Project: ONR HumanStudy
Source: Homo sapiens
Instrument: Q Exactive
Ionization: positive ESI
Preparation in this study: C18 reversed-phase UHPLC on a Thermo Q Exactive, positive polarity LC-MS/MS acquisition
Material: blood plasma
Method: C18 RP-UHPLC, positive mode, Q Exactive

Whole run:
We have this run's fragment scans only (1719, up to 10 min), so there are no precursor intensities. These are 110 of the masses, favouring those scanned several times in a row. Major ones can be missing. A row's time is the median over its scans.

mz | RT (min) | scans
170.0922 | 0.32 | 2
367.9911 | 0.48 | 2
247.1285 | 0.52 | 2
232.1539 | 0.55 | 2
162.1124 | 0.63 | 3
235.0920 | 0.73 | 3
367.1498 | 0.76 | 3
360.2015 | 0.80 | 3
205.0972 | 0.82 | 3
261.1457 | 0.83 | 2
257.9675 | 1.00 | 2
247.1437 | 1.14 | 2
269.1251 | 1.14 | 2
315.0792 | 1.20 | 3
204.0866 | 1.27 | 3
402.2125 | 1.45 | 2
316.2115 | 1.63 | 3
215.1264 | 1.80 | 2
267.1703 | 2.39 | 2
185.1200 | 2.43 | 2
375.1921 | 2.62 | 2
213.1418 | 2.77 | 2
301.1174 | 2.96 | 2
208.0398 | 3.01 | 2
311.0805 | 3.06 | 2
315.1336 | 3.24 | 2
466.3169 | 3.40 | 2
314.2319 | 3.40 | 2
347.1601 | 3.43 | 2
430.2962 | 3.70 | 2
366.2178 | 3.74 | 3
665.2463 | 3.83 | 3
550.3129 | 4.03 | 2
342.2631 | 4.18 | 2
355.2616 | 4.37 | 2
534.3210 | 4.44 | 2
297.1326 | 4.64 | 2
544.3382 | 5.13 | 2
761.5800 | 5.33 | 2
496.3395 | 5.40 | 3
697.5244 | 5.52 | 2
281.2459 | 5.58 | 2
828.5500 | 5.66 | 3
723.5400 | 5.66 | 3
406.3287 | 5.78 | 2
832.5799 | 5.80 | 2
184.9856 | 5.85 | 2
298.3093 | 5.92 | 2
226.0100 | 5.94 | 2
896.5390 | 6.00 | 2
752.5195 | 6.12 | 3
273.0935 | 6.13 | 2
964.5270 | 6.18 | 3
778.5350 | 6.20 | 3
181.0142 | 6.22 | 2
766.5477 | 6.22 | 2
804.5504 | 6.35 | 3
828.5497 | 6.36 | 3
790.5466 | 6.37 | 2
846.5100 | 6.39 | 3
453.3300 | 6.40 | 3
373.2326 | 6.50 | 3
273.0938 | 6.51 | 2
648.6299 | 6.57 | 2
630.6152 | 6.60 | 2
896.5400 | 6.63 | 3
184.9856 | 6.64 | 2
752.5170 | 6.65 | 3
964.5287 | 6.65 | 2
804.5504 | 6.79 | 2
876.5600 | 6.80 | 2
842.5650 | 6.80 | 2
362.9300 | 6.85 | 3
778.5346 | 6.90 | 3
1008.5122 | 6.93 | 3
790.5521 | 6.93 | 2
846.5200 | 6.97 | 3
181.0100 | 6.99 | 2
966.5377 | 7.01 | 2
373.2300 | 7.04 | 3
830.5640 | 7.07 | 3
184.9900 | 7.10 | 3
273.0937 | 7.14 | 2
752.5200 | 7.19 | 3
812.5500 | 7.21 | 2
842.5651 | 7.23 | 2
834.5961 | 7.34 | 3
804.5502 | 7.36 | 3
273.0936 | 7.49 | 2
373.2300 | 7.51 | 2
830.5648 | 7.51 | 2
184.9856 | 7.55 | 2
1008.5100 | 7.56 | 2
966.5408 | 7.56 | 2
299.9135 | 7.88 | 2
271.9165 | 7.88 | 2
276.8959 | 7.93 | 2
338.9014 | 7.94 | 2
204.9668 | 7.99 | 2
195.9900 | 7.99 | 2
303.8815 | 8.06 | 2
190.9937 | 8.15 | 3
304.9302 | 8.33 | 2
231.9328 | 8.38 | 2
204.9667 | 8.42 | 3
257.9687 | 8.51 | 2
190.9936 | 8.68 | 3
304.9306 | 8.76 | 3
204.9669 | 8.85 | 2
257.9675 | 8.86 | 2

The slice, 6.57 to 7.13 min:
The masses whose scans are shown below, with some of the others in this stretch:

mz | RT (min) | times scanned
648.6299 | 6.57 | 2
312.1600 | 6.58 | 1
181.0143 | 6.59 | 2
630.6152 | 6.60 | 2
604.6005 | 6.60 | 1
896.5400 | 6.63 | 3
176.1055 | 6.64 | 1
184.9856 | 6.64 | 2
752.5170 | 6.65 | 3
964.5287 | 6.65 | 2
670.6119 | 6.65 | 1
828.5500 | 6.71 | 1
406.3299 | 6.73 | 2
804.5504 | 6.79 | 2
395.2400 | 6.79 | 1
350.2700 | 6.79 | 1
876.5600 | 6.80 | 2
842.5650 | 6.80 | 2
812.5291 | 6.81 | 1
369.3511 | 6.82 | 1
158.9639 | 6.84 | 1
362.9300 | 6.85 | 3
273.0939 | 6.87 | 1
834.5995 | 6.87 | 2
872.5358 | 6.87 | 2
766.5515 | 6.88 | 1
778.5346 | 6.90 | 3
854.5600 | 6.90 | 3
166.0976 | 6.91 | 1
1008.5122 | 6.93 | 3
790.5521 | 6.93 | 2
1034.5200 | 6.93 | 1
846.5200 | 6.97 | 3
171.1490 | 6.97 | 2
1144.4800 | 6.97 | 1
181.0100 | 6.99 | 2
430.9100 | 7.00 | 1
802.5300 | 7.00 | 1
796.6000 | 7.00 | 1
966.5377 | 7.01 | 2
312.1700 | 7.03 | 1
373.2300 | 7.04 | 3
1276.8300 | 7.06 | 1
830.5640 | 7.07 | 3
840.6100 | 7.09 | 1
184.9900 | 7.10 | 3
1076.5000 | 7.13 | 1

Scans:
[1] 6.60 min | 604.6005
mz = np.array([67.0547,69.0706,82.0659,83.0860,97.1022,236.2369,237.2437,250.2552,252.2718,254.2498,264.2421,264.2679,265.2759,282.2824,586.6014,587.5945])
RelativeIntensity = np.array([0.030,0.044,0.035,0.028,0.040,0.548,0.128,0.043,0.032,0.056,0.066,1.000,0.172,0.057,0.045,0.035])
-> Lipid: Cer 40:1;O2 (C40H79NO3, [M+H-H2O]+). Only the total of carbons and double bonds is known.
Peak assignments:
264.2679 C18H34N+
236.2369 C16H30N+
69.0706 C5H9+

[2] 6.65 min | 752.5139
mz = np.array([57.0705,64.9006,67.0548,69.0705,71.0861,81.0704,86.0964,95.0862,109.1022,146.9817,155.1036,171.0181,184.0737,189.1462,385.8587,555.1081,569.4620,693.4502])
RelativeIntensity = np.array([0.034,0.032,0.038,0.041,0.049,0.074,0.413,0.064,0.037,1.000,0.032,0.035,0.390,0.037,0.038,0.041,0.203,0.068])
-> Tentatively the lipid PC 32:2 (C40H76NO8P, [M+Na]+). Confidence 0.53.
Peak assignments:
693.4502 C37H67NaO8P+ (loss of C3H9N)
146.9817 C2H5NaO4P+
95.0862 C7H11+
86.0964 C5H12N+
81.0704 C6H9+
71.0861 C5H11+
69.0705 C5H9+

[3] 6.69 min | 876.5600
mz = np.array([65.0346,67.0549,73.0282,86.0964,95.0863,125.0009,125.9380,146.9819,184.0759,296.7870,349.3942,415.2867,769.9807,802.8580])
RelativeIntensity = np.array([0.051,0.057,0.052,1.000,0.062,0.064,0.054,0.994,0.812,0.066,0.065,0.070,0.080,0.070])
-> Low-mass fragments fit 95.0863 C7H11+, 86.0964 C5H12N+, 73.0282 C3H5O2+, 67.0549 C5H7+. No confident formula. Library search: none.

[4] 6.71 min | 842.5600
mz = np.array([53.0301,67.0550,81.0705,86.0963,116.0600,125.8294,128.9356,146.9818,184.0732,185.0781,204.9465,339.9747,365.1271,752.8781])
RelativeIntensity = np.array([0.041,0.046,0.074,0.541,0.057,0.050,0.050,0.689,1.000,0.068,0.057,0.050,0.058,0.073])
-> Tentative composition C47H82NNaO8P+. Confidence 0.84.
Peak assignments:
146.9818 C2H5NaO4P+
86.0963 C5H12N+
81.0705 C6H9+
67.0550 C5H7+

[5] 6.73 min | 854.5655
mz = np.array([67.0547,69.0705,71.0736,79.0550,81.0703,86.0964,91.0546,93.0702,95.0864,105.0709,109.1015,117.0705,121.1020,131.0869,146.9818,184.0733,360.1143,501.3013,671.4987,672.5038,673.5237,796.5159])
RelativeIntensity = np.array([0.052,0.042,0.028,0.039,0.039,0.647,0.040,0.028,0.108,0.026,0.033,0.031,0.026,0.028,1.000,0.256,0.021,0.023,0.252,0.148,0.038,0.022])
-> Likely formula C48H82NO8P ([M+Na]+, ion C48H82NNaO8P+). Confidence 0.90.
Peak assignments:
146.9818 C2H5NaO4P+
95.0864 C7H11+
91.0546 C7H7+
86.0964 C5H12N+
69.0705 C5H9+
67.0547 C5H7+

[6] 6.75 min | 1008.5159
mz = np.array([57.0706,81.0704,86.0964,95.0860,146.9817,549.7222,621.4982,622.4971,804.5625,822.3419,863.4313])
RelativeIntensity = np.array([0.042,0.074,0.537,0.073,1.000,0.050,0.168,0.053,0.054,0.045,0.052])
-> Low-mass fragments fit 95.0860 C7H11+, 86.0964 C5H12N+, 81.0704 C6H9+. Commonly read as 86.0964 (leucine or isoleucine immonium), though other structures fit. No confident formula. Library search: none.

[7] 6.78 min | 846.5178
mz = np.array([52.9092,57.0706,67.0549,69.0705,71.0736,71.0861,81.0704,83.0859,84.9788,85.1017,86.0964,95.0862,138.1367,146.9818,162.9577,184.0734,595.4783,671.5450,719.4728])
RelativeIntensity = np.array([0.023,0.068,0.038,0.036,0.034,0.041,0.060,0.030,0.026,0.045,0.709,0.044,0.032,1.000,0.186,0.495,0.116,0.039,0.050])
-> Low-mass fragments fit 86.0964 C5H12N+, 81.0704 C6H9+, 57.0706 C4H9+. No confident formula. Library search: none.

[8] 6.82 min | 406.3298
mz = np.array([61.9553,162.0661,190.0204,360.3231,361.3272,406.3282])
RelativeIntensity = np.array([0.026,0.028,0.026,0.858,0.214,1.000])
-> Tentative composition C25H44NO3+. This scan alone may not settle the call.

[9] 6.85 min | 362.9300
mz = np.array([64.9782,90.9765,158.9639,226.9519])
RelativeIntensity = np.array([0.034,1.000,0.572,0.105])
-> Likely salt cluster ion. Confidence 0.97.

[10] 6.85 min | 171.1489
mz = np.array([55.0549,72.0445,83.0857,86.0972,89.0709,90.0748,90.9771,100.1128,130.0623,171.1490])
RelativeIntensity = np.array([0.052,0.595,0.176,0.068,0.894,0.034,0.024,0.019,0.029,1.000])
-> Likely formula C9H18N2O ([M+H]+, ion C9H19N2O+). Confidence 0.89.
Chance of each structure for C9H18N2O [M+H]+:
3-Cyclohexyl-1,1-dimethylurea, CN(C)C(=O)NC1CCCCC1: 0.28
none of these: 0.72
Peak assignments:
171.1490 precursor
89.0709 C3H9N2O+ (loss of C6H10)
86.0972 C5H12N+ (loss of C4H7NO)
83.0857 C6H11+ (loss of C3H8N2O)
72.0445 C3H6NO+ (loss of C6H13N)
55.0549 C4H7+

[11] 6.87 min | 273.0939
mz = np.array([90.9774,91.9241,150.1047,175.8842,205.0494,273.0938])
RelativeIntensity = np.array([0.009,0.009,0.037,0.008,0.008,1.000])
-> Formula candidates: C16H17O2S+, score 0.09. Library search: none.

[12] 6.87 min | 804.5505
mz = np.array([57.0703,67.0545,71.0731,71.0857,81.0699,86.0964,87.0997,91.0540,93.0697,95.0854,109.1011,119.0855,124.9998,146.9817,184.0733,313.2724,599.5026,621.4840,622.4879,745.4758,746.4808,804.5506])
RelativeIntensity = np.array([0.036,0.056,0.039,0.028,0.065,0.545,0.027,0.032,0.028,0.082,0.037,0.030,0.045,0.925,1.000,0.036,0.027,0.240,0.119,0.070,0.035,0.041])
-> Tentative composition C44H80NNaO8P+. Confidence 0.88. Likely class: Glycerophospholipids.
Peak assignments:
804.5506 precursor
745.4758 C41H71NaO8P+ (loss of C3H9N)
146.9817 C2H5NaO4P+
95.0854 C7H11+
86.0964 C5H12N+
81.0699 C6H9+
67.0545 C5H7+

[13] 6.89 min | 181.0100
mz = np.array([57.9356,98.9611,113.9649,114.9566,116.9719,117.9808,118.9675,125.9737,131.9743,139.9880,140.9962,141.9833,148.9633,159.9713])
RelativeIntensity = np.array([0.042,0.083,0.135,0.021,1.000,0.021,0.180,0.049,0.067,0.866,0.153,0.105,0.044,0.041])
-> Likely inorganic or metal-containing ion. This scan alone may not settle the call. Confidence 0.76.

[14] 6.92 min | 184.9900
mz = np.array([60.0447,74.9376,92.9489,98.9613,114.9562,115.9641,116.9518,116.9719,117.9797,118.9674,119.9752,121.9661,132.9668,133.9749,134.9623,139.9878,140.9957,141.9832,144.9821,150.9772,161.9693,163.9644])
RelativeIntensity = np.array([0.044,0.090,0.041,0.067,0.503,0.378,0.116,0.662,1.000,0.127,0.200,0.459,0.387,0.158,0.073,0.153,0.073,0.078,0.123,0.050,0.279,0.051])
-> Likely inorganic or metal-containing ion. Confidence 0.80.

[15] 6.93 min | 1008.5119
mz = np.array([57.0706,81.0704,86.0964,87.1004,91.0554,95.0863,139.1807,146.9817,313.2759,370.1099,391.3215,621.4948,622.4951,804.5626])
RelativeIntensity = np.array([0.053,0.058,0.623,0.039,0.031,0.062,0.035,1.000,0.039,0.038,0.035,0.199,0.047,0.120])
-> Low-mass fragments fit 95.0863 C7H11+, 86.0964 C5H12N+, 81.0704 C6H9+, 57.0706 C4H9+. Commonly read as 86.0964 (leucine or isoleucine immonium), though other structures fit. No confident formula. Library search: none.

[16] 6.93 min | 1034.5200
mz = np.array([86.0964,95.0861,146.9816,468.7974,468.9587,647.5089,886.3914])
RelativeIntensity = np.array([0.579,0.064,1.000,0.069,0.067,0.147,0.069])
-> Low-mass fragments fit 95.0861 C7H11+, 86.0964 C5H12N+. Commonly read as 86.0964 (leucine or isoleucine immonium), though other structures fit. No confident formula. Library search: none.

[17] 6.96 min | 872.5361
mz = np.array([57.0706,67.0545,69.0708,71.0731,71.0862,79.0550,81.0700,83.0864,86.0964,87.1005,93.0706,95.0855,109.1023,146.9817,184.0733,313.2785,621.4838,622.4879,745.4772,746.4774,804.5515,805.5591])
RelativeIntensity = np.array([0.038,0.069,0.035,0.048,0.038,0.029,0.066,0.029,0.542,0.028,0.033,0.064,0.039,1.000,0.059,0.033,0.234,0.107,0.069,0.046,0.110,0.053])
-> Low-mass fragments fit 95.0855 C7H11+, 86.0964 C5H12N+, 81.0700 C6H9+, 67.0545 C5H7+. No confident formula. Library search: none.

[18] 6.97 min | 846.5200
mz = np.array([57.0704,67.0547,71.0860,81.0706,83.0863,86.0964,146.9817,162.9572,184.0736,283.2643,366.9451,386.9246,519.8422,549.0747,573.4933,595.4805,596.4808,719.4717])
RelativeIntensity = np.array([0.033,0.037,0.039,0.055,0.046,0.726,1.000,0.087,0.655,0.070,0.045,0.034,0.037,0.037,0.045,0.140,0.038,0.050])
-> Low-mass fragments fit 86.0964 C5H12N+, 81.0706 C6H9+. No confident formula. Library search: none.

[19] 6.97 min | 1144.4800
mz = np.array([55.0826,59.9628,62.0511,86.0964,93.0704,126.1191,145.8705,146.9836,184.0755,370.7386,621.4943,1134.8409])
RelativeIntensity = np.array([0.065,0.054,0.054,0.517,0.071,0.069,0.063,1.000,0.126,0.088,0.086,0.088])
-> Low-mass fragments fit 93.0704 C7H9+, 86.0964 C5H12N+. No confident formula. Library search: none.

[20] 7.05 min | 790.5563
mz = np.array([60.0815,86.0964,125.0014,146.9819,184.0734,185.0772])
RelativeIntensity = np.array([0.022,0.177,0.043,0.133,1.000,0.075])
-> Likely formula C42H80NO10P ([M+H]+, ion C42H81NO10P+). Confidence 0.93. Likely class: Glycerophospholipids.
Peak assignments:
184.0734 C5H15NO4P+
86.0964 C5H12N+

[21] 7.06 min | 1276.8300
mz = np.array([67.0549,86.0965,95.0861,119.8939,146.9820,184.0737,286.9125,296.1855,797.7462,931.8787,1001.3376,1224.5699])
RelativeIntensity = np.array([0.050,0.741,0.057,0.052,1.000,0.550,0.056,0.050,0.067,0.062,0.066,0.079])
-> Low-mass fragments fit 95.0861 C7H11+, 86.0965 C5H12N+. No confident formula. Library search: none.

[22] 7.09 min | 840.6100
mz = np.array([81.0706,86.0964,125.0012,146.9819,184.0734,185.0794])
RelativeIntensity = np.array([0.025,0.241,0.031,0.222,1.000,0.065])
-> Tentative composition C47H87NO9P+. Confidence 0.50.
Peak assignments:
184.0734 C5H15NO4P+
86.0964 C5H12N+

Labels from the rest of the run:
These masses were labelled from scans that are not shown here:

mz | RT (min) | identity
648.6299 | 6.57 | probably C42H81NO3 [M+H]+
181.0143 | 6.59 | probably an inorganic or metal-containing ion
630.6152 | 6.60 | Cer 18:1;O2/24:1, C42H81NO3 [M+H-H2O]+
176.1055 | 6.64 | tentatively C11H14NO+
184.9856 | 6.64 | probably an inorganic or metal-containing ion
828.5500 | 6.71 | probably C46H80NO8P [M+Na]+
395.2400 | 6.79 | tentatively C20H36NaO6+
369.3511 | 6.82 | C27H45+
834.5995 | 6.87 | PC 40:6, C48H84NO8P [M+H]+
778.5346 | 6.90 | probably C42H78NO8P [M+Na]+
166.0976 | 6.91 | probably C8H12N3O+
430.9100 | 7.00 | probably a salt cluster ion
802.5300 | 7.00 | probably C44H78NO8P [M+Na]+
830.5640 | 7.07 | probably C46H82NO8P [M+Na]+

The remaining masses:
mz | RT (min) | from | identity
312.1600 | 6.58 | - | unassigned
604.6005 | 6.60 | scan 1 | Cer 40:1;O2, C40H79NO3 [M+H-H2O]+
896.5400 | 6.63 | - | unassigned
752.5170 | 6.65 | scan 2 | tentatively PC 32:2, C40H76NO8P [M+Na]+
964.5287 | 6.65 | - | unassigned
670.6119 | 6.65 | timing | probably [M+Na]+ of the molecule that gives 648.6299 (C42H81NO3)
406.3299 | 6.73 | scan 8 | tentatively C25H44NO3+
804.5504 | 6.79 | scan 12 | tentatively C44H80NNaO8P+
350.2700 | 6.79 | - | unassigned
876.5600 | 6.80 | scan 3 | unassigned
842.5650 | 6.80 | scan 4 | tentatively C47H82NNaO8P+
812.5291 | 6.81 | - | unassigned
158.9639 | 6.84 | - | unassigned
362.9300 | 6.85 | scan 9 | probably a salt cluster ion
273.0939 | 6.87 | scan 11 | unassigned
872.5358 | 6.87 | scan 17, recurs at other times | unassigned (perhaps background, or a peak's tail)
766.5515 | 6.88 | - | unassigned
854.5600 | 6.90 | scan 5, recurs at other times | probably C48H82NO8P [M+Na]+ (perhaps background, or a peak's tail)
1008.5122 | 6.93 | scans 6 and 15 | unassigned
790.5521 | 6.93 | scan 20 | probably C42H80NO10P [M+H]+
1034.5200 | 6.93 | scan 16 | unassigned
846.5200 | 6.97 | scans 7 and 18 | unassigned
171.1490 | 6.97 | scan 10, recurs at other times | probably C9H18N2O [M+H]+ (perhaps background, or a peak's tail)
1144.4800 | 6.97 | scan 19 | unassigned
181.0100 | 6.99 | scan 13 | probably an inorganic or metal-containing ion
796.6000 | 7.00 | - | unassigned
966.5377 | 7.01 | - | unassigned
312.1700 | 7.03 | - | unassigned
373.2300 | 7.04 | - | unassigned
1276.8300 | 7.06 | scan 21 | unassigned
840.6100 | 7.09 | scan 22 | tentatively C47H87NO9P+
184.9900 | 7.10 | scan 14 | probably an inorganic or metal-containing ion
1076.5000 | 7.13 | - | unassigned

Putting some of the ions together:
- At 6.57 min, 2 masses probably come from one molecule, C42H81NO3: 648.6299 [M+H]+ and 670.6119 [M+Na]+.